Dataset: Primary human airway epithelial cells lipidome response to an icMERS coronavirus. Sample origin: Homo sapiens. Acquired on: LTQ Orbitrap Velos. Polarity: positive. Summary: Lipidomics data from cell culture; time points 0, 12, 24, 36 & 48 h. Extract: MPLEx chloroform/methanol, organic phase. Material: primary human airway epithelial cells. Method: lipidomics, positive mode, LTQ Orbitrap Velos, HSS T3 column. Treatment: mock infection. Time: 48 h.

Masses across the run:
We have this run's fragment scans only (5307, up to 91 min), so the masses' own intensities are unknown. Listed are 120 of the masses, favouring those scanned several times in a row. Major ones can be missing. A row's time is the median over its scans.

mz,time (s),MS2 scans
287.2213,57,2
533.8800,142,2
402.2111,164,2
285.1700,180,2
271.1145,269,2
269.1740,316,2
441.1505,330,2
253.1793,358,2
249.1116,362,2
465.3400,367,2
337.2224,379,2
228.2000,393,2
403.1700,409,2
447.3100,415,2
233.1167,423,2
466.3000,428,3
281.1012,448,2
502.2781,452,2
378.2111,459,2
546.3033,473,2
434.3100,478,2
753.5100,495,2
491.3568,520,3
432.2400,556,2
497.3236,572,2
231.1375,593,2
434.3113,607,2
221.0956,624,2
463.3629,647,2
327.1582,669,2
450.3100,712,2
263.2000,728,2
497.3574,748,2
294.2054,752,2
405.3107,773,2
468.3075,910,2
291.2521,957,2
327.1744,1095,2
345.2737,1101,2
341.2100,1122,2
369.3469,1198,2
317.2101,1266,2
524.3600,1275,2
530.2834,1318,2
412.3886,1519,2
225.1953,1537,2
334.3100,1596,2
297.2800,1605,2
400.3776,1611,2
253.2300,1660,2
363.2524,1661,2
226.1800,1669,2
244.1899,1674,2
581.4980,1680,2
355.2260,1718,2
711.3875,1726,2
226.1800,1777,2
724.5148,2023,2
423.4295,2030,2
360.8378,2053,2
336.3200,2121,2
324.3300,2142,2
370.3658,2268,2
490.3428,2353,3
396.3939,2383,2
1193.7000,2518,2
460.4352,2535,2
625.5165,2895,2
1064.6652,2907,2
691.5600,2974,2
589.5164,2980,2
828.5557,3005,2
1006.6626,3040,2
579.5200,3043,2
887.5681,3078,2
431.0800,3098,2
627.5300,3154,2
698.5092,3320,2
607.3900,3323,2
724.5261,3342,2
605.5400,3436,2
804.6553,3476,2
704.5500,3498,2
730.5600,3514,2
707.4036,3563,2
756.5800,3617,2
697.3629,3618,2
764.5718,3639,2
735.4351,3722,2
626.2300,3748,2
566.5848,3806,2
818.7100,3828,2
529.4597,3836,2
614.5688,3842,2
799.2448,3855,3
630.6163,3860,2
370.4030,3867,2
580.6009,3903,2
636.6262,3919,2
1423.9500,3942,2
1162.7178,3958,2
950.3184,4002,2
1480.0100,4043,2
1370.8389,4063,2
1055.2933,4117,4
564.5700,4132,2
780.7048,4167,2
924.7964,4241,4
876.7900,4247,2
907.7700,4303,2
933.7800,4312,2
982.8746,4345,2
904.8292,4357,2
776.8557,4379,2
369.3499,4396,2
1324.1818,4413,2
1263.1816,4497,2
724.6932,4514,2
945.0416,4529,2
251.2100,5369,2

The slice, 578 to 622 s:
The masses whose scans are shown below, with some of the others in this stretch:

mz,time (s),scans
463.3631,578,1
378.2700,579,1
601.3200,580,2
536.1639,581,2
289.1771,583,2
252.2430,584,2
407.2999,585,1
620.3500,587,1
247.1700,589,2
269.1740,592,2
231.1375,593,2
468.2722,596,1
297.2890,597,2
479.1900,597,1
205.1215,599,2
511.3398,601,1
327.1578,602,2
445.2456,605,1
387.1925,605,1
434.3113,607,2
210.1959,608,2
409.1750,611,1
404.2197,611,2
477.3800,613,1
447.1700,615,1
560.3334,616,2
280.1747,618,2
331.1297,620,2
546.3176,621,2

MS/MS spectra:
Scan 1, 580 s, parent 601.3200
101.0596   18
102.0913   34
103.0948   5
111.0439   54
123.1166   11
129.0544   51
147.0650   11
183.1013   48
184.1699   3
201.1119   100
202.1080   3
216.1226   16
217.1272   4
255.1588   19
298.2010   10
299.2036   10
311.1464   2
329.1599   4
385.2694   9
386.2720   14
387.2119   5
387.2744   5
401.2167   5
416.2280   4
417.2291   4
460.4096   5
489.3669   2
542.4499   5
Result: Likely (AA-BD)3 cyclic, O=C1CCCCC(=O)OCCCCOC(=O)CCCCC(=O)OCCCCOC(=O)CCCCC(=O)OCCCCO1 or a close isomer (C30H48O12, [M+H]+). Confidence 0.78.
Structure candidates for C30H48O12 [M+H]+, most likely first: (AA-BD)3 cyclic, O=C1CCCCC(=O)OCCCCOC(=O)CCCCC(=O)OCCCCOC(=O)CCCCC(=O)OCCCCO1 (0.35); something else (0.65)
Peak assignments: 401.2167 C20H33O8+; 255.1588 C14H23O4+; 201.1119 C10H17O4+; 183.1013 C10H15O3+; 147.0650 C6H11O4+; 129.0544 C6H9O3+; 123.1166 C9H15+; 111.0439 C6H7O2+; 101.0596 C5H9O2+

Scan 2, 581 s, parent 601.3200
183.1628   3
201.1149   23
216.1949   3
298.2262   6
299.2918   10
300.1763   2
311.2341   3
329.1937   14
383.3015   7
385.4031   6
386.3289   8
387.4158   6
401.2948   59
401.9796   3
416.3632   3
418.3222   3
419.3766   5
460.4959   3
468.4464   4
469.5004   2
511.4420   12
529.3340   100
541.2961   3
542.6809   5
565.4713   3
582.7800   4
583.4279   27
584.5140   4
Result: Tentative composition C30H49O12+. This scan alone may not settle the call.

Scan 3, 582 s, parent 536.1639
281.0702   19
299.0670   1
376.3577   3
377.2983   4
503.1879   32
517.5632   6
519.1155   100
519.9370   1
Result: Reads as siloxane background ion. This scan alone may not settle the call. Confidence 0.93.

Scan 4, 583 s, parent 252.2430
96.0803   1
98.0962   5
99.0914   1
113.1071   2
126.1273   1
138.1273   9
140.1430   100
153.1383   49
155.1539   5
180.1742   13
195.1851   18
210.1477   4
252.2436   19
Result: C15H30N3+; most likely C15H29N3 as [M+H]+. No structure assigned. Confidence 0.98.
Peak assignments: 252.2436 C15H30N3+ (precursor); 195.1851 C12H23N2+ (C3H7N lost); 180.1742 C12H22N+ (C3H8N2 lost); 155.1539 C9H19N2+ (C6H11N lost); 153.1383 C9H17N2+ (C6H13N lost); 140.1430 C9H18N+ (C6H12N2 lost); 138.1273 C9H16N+ (C6H14N2 lost); 98.0962 C6H12N+ (C9H18N2 lost)

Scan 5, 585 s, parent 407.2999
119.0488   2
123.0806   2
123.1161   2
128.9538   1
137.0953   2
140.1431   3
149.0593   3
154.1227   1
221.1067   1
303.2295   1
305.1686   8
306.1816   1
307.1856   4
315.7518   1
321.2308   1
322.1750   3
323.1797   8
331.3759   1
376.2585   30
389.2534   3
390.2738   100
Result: Tentative composition C22H39N4O3+. Confidence 0.63.
Peak assignments: 390.2738 C22H36N3O3+ (NH3 lost); 376.2585 C21H34N3O3+ (CH5N lost)

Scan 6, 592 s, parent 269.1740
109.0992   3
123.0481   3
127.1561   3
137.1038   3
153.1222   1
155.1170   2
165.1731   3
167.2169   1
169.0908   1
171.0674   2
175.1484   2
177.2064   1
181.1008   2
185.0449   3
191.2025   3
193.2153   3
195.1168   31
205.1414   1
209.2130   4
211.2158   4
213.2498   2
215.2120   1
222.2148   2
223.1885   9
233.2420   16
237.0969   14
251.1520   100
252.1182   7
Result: Ion formula C15H25O4+; adduct and structure open. This scan alone may not settle the call. Much of the strong signal is not assigned to this ion.

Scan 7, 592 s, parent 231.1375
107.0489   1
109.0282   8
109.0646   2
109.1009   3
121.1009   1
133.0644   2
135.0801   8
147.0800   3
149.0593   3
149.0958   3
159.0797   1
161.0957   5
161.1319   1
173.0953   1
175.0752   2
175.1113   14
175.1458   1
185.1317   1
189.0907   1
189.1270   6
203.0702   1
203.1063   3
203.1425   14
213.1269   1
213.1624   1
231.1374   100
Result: Ion formula C15H19O2+; adduct and structure open. Confidence 1.00.
Peak assignments: 231.1374 C15H19O2+ (precursor); 213.1269 C15H17O+ (H2O lost); 203.1425 C14H19O+ (CO lost); 203.1063 C13H15O2+ (C2H4 lost); 189.1270 C13H17O+ (C2H2O lost); 189.0907 C12H13O2+ (C3H6 lost); 175.1113 C12H15O+ (C3H4O lost); 175.0752 C11H11O2+ (C4H8 lost); 173.0953 C12H13O+ (C3H6O lost); 161.1319 C12H17+ (C3H2O2 lost); 161.0957 C11H13O+ (C4H6O lost); 159.0797 C11H11O+ (C4H8O lost); 149.0958 C10H13O+ (C5H6O lost); 149.0593 C9H9O2+ (C6H10 lost); 147.0800 C10H11O+ (C5H8O lost); 135.0801 C9H11O+ (C6H8O lost); 133.0644 C9H9O+ (C6H10O lost); 121.1009 C9H13+ (C6H6O2 lost); 109.1009 C8H13+ (C7H6O2 lost); 109.0646 C7H9O+ (C8H10O lost); 109.0282 C6H5O2+ (C9H14 lost); 107.0489 C7H7O+ (C8H12O lost)

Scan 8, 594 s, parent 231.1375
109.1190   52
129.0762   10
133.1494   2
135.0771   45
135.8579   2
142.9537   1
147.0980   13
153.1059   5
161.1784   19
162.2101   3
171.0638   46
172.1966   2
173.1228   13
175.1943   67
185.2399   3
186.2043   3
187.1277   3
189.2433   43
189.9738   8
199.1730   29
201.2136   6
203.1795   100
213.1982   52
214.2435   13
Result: Ion formula C15H19O2+; adduct and structure open. This scan alone may not settle the call. Much of the strong signal is not assigned to this ion.

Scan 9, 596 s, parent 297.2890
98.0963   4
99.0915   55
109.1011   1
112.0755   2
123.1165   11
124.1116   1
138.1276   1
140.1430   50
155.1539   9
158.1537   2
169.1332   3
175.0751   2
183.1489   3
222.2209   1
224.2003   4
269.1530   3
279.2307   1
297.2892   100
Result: C18H37N2O+; most likely C18H36N2O as [M+H]+. No structure assigned. Confidence 0.86.
Structure candidates for C18H36N2O [M+H]+, most likely first: N-(2,2,6,6-tetramethylpiperidin-4-yl)nonanamide, CCCCCCCCC(=O)NC1CC(C)(C)NC(C)(C)C1 (0.16); CC1(C)CC(OC2CC(C)(C)NC(C)(C)C2)CC(C)(C)N1 (0.14); CC1(C)CCCC(C)(C)N1N1C(C)(C)CC(O)CC1(C)C (0.10); something else (0.60)
Peak assignments: 297.2892 C18H37N2O+ (precursor); 224.2003 C14H26NO+ (C4H11N lost); 183.1489 C10H19N2O+ (C8H18 lost); 169.1332 C9H17N2O+ (C9H20 lost); 155.1539 C9H19N2+ (C9H18O lost); 140.1430 C9H18N+ (C9H19NO lost); 123.1165 C9H15+ (C9H22N2O lost); 99.0915 C5H11N2+ (C13H26O lost); 98.0963 C6H12N+ (C12H25NO lost)

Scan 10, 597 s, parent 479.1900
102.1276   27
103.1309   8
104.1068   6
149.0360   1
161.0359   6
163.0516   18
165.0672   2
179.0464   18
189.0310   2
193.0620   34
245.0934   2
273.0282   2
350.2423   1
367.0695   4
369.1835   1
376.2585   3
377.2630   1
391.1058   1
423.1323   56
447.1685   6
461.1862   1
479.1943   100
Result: Low-mass fragments fit 104.1068 C5H14NO+, 102.1276 C6H16N+. Formula: undetermined. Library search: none.

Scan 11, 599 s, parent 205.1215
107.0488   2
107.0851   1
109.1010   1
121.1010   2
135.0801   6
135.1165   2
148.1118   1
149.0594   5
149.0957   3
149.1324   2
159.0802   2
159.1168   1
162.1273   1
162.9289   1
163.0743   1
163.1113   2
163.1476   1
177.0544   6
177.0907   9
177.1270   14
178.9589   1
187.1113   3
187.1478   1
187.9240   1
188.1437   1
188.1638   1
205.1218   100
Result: Ion formula C13H17O2+; adduct and structure open. Confidence 0.99.
Structure candidates for C13H16O2 [M+H]+, most likely first: 4-ethoxy-5,6,7,8-tetrahydronaphthalene-1-carbaldehyde, CCOc1ccc(C=O)c2c1CCCC2 (0.09); 6,8-diethyl-3,4-dihydrochromen-2-one, CCc1cc(CC)c2c(c1)CCC(=O)O2 (0.04); something else (0.87)
Peak assignments: 205.1218 C13H17O2+ (precursor); 187.1113 C13H15O+ (H2O lost); 177.1270 C12H17O+ (CO lost); 177.0907 C11H13O2+ (C2H4 lost); 163.1113 C11H15O+ (C2H2O lost); 163.0743 C10H11O2+ (C3H6 lost); 159.1168 C12H15+ (CH2O2 lost); 159.0802 C11H11O+ (C2H6O lost); 149.1324 C11H17+ (C2O2 lost); 149.0957 C10H13O+ (C3H4O lost); 149.0594 C9H9O2+ (C4H8 lost); 135.1165 C10H15+ (C3H2O2 lost); 135.0801 C9H11O+ (C4H6O lost); 121.1010 C9H13+ (C4H4O2 lost); 109.1010 C8H13+ (C5H4O2 lost); 107.0851 C8H11+ (C5H6O2 lost); 107.0488 C7H7O+ (C6H10O lost)

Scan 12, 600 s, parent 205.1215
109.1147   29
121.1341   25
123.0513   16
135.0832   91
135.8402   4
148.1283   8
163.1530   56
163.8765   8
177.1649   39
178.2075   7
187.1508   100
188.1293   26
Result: Ion formula C13H17O2+; adduct and structure open. This scan alone may not settle the call. Much of the strong signal is not assigned to this ion.

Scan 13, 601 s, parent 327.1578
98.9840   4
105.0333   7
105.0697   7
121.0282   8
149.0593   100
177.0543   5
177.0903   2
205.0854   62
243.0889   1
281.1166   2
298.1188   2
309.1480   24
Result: Ion formula C20H23O4+; adduct and structure open. Confidence 1.00. Likely class: Organooxygen compounds.
Peak assignments: 309.1480 C20H21O3+ (H2O lost); 205.0854 C12H13O3+ (C8H10O lost); 177.0543 C10H9O3+ (C10H14O lost); 149.0593 C9H9O2+ (C11H14O2 lost); 121.0282 C7H5O2+; 105.0697 C8H9+; 105.0333 C7H5O+

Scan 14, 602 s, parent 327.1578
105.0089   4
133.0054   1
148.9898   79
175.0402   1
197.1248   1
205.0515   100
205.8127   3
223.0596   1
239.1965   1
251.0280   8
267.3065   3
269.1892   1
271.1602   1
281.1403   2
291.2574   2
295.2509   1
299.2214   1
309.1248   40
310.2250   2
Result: Ion formula C20H23O4+; adduct and structure open. This scan alone may not settle the call. Much of the strong signal is not assigned to this ion.

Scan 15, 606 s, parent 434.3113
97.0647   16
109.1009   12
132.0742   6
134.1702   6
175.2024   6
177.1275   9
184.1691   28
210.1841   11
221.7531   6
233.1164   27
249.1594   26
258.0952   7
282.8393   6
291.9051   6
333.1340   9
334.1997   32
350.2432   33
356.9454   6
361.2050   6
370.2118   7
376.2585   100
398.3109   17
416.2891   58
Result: Low-mass fragments fit 109.1009 C8H13+, 97.0647 C6H9O+. Formula: undetermined. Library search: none.

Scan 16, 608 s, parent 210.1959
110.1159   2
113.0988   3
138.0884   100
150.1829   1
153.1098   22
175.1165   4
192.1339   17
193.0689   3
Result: Ion formula C12H24N3+; adduct and structure open. This scan alone may not settle the call. Much of the strong signal is not assigned to this ion.

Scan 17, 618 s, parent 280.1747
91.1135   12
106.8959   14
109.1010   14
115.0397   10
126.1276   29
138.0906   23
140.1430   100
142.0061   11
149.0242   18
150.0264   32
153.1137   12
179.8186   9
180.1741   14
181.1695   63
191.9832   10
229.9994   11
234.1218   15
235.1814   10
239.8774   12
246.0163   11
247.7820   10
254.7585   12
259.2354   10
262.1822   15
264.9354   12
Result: Low-mass fragments fit 140.1430 C9H18N+, 126.1276 C8H16N+. Formula: undetermined. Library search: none.

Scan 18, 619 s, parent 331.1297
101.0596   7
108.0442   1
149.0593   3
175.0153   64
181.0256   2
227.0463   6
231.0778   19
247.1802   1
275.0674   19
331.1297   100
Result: Tentative composition C15H24O6P+. Confidence 0.50.
Structure candidates for C15H23O6P [M+H]+, most likely first: CCCCOP(=O)(OCC1(CO)COC1)Oc1ccccc1 (in silico) (0.15); something else (0.85)
Peak assignments: 331.1297 C15H24O6P+ (precursor); 275.0674 C11H16O6P+ (C4H8 lost); 231.0778 C10H16O4P+ (C5H8O2 lost); 227.0463 C10H12O4P+ (C5H12O2 lost); 175.0153 C6H8O4P+ (C9H16O2 lost); 149.0593 C9H9O2+ (C6H15O4P lost); 101.0596 C5H9O2+

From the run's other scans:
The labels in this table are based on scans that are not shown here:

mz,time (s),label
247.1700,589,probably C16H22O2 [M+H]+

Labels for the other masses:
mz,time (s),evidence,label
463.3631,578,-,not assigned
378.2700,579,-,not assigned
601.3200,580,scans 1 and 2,"likely (AA-BD)3 cyclic or an isomer, C30H48O12 [M+H]+, usually a lab contaminant"
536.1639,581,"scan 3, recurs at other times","probably a siloxane background ion (perhaps background, or a peak's tail)"
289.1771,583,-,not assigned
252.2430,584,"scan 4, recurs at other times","probably C15H29N3 [M+H]+ (perhaps background, or a peak's tail)"
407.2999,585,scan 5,tentatively C22H39N4O3+
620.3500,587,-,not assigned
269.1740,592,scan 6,probably C15H25O4+ (the spectrum may be mixed)
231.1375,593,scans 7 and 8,C15H19O2+
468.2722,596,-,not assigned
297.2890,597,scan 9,probably C18H36N2O [M+H]+
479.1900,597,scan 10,not assigned
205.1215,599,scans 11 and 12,C13H17O2+
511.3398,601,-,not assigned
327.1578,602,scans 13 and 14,C20H23O4+
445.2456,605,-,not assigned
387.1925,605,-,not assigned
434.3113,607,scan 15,not assigned
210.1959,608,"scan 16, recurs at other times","probably C12H24N3+ (the spectrum may be mixed) (perhaps background, or a peak's tail)"
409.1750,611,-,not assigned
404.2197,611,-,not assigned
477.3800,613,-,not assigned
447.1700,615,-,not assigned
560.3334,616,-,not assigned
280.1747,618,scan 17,not assigned
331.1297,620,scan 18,tentatively C15H24O6P+
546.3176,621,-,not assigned